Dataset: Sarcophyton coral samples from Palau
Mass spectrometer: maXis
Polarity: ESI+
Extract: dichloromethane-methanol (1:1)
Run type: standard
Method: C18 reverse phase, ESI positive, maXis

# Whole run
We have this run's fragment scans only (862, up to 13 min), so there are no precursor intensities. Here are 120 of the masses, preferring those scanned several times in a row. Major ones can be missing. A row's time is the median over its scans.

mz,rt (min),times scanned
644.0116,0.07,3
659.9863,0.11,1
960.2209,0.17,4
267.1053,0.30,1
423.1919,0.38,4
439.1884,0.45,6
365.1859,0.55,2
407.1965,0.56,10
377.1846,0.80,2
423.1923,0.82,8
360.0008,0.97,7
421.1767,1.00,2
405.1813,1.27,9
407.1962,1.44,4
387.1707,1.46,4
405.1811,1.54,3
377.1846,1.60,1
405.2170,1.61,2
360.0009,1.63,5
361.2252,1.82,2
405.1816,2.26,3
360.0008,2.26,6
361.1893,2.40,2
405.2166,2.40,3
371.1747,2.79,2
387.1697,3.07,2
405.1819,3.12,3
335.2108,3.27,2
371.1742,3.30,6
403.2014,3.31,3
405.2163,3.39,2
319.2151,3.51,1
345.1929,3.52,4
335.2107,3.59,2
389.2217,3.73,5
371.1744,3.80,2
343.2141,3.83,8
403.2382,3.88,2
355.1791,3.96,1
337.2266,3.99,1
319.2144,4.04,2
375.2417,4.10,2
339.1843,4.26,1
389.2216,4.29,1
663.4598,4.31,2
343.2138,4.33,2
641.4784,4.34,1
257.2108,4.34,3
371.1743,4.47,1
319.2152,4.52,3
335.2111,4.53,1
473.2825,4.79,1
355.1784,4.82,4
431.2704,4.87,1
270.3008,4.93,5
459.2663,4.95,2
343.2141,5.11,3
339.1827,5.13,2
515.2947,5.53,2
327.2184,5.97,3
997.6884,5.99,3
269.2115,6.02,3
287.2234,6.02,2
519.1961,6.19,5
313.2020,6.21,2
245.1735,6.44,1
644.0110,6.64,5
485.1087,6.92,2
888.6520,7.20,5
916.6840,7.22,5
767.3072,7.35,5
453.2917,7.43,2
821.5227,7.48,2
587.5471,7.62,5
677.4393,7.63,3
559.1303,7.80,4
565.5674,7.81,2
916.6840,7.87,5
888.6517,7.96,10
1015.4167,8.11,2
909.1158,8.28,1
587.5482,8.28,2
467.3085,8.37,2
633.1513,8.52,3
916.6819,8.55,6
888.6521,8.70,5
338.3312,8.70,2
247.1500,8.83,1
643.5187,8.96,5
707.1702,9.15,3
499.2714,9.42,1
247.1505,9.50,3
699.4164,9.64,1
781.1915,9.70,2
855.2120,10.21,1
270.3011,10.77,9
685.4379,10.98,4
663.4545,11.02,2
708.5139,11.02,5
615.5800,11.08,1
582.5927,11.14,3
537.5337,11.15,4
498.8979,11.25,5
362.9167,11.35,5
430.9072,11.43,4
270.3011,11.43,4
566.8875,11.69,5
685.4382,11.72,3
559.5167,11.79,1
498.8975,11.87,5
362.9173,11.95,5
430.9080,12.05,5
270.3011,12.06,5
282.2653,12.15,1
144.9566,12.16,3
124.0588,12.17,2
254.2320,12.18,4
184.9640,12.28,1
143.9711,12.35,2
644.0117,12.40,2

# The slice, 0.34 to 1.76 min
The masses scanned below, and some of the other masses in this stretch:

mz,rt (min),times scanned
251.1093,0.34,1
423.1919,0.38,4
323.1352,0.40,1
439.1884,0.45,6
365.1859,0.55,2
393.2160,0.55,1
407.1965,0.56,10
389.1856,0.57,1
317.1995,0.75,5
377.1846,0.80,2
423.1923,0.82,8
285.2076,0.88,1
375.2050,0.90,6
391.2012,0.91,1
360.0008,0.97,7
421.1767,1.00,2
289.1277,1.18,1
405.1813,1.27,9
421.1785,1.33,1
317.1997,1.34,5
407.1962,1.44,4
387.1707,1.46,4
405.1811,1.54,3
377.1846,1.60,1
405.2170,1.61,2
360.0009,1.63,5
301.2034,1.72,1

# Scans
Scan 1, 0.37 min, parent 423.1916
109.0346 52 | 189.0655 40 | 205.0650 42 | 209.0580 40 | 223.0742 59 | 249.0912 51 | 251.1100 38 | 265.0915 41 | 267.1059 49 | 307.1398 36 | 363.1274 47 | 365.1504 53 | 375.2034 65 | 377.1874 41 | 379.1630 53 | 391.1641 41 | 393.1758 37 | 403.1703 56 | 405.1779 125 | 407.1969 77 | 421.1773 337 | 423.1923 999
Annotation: Tentative composition C24H27N2O5+. This scan alone may not settle the call.

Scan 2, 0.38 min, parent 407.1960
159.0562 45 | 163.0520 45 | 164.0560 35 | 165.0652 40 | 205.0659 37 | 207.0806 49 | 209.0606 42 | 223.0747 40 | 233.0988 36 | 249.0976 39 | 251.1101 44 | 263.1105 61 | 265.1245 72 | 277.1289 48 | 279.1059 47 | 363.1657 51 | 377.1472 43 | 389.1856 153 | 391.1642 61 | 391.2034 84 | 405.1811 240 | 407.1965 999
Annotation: Tentative composition C24H27N2O4+. May be an in-source fragment.

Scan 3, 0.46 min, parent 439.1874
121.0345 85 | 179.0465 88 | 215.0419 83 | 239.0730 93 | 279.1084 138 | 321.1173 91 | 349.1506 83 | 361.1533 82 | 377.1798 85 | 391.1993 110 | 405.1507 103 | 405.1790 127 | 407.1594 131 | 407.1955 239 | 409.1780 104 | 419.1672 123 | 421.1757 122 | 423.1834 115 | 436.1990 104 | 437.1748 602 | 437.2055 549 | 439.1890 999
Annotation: Tentative composition C24H27N2O6+. This ion alone may not settle the call.

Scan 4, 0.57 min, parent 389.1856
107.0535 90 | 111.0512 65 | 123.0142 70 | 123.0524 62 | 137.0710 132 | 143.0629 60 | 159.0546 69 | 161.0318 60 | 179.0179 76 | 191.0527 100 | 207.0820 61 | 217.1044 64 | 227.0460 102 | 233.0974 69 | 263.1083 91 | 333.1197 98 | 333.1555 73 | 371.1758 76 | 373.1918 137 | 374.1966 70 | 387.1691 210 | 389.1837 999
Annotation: Small ions: 137.0710 C7H9N2O+.

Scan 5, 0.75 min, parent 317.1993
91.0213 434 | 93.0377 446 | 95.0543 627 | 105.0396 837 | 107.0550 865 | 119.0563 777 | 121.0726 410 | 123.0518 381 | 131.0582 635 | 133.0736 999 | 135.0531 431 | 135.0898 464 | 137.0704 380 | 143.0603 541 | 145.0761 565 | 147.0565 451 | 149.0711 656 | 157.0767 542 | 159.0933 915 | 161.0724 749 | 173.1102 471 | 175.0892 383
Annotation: Small ions: 145.0761 C9H9N2+, 143.0603 C9H7N2+.

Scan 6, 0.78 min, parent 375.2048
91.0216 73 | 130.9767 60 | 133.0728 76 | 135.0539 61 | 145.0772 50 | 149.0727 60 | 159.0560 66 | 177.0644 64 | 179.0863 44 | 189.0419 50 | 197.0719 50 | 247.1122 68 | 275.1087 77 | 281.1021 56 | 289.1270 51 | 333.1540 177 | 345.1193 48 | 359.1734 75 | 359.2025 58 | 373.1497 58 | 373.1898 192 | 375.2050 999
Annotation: Tentative composition C22H28N2NaO2+.

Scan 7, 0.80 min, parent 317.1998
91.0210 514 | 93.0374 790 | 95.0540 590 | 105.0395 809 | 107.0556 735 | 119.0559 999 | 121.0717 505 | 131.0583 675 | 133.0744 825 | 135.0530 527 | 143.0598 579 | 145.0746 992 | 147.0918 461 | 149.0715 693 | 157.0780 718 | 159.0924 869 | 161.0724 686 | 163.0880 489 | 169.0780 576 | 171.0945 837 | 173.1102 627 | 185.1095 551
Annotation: Small ions: 147.0918 C9H11N2+, 143.0598 C9H7N2+.

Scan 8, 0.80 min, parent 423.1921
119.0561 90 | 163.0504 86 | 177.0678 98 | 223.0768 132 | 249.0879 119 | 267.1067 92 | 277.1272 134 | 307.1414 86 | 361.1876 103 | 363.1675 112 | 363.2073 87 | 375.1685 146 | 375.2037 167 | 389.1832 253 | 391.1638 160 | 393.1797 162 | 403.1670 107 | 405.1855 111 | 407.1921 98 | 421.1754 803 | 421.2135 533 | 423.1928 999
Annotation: Tentative composition C24H27N2O5+.

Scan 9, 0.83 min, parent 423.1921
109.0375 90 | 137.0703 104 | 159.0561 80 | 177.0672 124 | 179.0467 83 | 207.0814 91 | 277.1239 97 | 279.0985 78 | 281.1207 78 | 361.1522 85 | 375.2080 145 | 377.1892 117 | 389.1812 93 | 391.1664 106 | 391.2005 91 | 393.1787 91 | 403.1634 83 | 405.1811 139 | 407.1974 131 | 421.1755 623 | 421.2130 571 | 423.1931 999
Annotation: Tentative composition C24H27N2O5+.

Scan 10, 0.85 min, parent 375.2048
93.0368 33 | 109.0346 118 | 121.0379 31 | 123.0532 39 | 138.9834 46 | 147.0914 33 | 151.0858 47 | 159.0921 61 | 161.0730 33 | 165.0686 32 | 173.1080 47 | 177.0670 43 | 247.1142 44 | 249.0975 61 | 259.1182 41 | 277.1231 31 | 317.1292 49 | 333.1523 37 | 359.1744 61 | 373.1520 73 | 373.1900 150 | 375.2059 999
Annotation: Small ions: 159.0921 C10H11N2+, 147.0914 C9H11N2+. Commonly read as 159.0921 (tryptophan immonium), though other structures fit.

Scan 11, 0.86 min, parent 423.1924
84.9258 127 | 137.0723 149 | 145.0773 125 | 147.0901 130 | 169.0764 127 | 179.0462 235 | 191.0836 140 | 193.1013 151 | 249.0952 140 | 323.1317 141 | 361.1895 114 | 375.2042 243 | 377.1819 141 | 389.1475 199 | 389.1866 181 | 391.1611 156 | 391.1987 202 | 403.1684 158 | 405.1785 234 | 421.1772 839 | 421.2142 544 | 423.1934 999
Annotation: Tentative composition C24H27N2O5+.

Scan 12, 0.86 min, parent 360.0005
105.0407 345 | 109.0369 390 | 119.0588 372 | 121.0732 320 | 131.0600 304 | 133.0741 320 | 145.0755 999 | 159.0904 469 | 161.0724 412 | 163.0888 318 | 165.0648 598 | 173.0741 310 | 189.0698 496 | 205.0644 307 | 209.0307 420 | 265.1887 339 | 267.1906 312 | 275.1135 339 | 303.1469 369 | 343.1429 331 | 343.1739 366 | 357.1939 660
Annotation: Small ions: 145.0755 C9H9N2+, 131.0600 C8H7N2+.

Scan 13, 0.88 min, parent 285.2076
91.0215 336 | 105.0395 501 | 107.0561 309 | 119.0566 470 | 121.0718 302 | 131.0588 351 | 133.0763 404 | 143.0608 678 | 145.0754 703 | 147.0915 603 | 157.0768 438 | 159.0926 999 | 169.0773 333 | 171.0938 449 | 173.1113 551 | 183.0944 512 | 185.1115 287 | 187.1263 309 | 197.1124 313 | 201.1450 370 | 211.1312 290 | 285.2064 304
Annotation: Small ions: 147.0915 C9H11N2+, 145.0754 C9H9N2+, 143.0608 C9H7N2+, 133.0763 C8H9N2+.

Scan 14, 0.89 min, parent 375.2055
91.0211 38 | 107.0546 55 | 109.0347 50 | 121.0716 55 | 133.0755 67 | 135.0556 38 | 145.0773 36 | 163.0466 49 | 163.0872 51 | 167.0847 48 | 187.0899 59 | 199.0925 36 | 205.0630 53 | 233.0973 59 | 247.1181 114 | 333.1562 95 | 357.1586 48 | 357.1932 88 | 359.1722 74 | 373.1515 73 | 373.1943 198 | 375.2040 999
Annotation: Mass differences fit H2O to 357.1932. Small ions: 133.0755 C8H9N2+.

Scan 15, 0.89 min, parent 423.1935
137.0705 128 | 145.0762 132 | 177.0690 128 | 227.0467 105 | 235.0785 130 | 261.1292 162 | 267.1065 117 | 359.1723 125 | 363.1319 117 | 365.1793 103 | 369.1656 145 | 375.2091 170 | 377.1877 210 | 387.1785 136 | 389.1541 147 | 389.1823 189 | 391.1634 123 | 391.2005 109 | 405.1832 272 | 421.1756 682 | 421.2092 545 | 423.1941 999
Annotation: Mass differences fit H2O to 405.1832, CH2O2 to 377.1877. Small ions: 145.0762 C9H9N2+.

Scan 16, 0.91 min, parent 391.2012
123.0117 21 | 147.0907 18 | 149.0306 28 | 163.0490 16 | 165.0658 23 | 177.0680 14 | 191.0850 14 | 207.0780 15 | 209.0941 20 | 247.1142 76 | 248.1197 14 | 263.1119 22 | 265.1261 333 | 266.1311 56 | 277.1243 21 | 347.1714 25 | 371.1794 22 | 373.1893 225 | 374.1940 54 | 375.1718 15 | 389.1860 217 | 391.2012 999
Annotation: Tentative composition C24H27N2O3+. This scan alone may not settle the call.

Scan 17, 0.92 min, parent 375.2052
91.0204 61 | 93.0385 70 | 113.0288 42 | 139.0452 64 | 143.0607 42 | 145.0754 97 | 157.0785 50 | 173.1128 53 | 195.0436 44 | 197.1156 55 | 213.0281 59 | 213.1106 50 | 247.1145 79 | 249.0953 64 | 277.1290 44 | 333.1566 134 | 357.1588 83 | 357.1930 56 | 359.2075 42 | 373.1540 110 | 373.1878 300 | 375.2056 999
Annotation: Mass differences fit H2O to 357.1930, C3H6 to 333.1566. Small ions: 145.0754 C9H9N2+, 143.0607 C9H7N2+.

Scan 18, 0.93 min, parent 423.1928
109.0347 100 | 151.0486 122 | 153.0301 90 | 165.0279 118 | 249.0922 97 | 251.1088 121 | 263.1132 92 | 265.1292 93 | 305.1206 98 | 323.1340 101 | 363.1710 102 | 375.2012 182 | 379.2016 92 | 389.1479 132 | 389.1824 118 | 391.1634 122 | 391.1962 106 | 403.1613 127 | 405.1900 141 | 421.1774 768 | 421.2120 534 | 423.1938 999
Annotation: Tentative composition C24H27N2O5+. This scan alone may not settle the call.

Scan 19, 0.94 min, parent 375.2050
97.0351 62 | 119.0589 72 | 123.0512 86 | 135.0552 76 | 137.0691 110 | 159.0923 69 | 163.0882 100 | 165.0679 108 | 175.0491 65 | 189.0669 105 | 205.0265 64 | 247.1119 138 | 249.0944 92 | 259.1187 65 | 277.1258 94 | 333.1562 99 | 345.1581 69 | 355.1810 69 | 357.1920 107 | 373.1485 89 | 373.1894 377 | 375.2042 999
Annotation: Mass differences fit C3H6 to 333.1562. Small ions: 159.0923 C10H11N2+. Commonly read as 159.0923 (tryptophan immonium), though other structures fit. Formula candidates: C17H32N2O5P+, score 0.14.

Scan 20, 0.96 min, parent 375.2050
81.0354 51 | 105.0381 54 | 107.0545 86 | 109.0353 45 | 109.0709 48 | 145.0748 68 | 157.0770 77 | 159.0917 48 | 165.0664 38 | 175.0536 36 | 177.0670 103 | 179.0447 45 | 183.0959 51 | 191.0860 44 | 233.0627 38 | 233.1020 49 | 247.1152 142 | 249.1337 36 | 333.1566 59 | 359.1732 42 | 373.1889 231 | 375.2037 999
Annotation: Mass differences fit C3H6 to 333.1566. Small ions: 159.0917 C10H11N2+. Commonly read as 159.0917 (tryptophan immonium), though other structures fit.

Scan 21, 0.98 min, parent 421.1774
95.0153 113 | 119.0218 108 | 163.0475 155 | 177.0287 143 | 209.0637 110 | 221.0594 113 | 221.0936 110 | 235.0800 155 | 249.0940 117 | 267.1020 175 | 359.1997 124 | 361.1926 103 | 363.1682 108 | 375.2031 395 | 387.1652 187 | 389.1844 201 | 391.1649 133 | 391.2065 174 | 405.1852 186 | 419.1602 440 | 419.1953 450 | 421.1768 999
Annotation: Mass differences fit CH2O to 391.1649.

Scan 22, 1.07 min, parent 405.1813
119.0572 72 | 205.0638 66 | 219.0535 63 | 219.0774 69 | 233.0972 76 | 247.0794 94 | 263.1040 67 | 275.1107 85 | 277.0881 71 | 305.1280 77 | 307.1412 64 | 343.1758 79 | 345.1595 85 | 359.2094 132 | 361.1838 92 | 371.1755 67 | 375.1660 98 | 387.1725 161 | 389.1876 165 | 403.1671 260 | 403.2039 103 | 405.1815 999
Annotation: Tentative composition C24H25N2O4+. This scan alone may not settle the call.

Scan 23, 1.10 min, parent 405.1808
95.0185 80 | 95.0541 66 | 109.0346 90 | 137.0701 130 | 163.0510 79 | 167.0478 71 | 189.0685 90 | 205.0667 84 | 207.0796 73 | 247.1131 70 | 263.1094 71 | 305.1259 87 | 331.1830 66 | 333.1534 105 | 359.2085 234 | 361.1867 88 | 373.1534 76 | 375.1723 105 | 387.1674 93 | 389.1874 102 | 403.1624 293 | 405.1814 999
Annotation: Tentative composition C24H25N2O4+. This scan alone may not settle the call.

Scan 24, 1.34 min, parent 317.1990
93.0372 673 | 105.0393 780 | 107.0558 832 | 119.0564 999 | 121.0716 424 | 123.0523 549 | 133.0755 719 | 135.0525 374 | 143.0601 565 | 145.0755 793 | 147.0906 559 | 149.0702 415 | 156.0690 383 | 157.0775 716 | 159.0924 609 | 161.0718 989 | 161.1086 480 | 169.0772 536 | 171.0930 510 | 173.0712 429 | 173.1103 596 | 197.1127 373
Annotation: Small ions: 145.0755 C9H9N2+, 143.0601 C9H7N2+, 133.0755 C8H9N2+.

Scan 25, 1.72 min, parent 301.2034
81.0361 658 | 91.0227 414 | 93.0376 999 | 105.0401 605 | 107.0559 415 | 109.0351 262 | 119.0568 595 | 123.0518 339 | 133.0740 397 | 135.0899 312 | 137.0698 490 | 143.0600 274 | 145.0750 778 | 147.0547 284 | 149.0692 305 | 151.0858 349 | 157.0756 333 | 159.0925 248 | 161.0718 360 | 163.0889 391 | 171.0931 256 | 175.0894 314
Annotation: Small ions: 157.0756 C10H9N2+, 143.0600 C9H7N2+.

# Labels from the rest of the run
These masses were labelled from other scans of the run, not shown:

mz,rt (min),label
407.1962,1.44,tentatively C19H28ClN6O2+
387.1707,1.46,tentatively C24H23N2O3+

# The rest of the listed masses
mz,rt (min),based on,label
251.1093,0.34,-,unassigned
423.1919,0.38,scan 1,tentatively C24H27N2O5+
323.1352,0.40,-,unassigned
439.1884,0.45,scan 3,tentatively C24H27N2O6+
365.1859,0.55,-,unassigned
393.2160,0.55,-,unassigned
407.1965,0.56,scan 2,tentatively C24H27N2O4+
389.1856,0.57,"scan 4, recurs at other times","unassigned (perhaps background, or a peak's tail)"
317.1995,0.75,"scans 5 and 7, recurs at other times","unassigned (perhaps background, or a peak's tail)"
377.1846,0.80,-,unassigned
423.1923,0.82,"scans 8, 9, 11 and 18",tentatively C24H27N2O5+
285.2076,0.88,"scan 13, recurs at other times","unassigned (perhaps background, or a peak's tail)"
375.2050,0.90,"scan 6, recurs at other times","tentatively C22H28N2NaO2+ (perhaps background, or a peak's tail)"
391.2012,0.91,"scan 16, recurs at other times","tentatively C24H27N2O3+ (perhaps background, or a peak's tail)"
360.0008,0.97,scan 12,unassigned
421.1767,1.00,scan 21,unassigned
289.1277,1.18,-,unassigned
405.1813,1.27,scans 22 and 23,tentatively C24H25N2O4+
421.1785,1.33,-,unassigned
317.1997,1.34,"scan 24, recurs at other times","unassigned (perhaps background, or a peak's tail)"
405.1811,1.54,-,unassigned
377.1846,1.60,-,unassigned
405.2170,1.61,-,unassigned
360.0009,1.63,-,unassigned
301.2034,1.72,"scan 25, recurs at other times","unassigned (perhaps background, or a peak's tail)"